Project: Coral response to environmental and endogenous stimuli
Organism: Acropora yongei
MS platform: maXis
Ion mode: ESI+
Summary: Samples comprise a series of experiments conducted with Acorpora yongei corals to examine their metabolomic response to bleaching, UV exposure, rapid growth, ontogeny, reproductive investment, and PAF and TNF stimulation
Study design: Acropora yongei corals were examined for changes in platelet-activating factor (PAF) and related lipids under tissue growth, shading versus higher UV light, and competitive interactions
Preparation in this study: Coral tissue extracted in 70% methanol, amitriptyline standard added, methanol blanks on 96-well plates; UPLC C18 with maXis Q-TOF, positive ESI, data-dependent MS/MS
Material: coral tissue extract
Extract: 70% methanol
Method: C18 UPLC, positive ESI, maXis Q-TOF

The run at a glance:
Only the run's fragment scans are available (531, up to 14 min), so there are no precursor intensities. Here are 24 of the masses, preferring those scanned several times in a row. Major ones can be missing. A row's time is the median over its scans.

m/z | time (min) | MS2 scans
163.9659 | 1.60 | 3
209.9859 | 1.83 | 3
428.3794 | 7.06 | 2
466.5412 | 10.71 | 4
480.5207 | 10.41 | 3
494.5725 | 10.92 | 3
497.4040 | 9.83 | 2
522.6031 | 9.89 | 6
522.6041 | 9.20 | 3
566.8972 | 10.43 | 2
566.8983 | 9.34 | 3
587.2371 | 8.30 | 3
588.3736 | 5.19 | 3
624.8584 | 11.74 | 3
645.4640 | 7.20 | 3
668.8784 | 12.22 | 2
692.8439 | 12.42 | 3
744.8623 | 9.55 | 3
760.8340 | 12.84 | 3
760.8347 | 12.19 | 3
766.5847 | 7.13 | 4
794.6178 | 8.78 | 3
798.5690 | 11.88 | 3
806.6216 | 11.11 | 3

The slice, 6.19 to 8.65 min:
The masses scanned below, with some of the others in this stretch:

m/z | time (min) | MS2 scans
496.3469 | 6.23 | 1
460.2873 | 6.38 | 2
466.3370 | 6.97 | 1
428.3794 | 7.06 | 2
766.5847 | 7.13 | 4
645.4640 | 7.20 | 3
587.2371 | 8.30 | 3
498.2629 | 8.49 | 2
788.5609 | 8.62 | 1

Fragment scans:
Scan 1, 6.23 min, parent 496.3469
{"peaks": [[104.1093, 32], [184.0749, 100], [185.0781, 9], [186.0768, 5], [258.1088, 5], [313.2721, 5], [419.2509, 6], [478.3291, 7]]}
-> Composition C24H51NO7P+; not identified further. Likely class: Glycerophospholipids.

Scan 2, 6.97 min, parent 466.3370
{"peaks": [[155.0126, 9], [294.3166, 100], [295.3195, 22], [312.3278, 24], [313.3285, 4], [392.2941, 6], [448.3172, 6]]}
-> Ion C23H49NO6P+, likely [M+H]+ of C23H48NO6P; structure open. Likely class: Glycerophospholipids.
Candidates for C23H48NO6P [M+H]+, with the chance of each: CCCCCCCCC=CCCCCCCCCNCCOP(=O)(O)OCC(O)CO (in silico), p=9%; none of these, p=91%

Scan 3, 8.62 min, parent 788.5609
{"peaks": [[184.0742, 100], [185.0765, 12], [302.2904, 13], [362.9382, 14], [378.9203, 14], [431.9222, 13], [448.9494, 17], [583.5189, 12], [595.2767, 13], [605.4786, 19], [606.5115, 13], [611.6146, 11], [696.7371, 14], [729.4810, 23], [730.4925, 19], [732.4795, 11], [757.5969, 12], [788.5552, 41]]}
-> Composition C44H80NNaO7P+; not identified further. Likely class: Glycerophospholipids. This ion alone may not settle the call.

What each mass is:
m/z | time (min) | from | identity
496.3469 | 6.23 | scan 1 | C24H51NO7P+
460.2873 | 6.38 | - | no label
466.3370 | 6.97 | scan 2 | probably C23H48NO6P [M+H]+
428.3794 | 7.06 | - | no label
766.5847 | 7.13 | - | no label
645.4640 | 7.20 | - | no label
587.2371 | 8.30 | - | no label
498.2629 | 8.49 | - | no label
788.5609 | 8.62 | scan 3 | probably C44H80NNaO7P+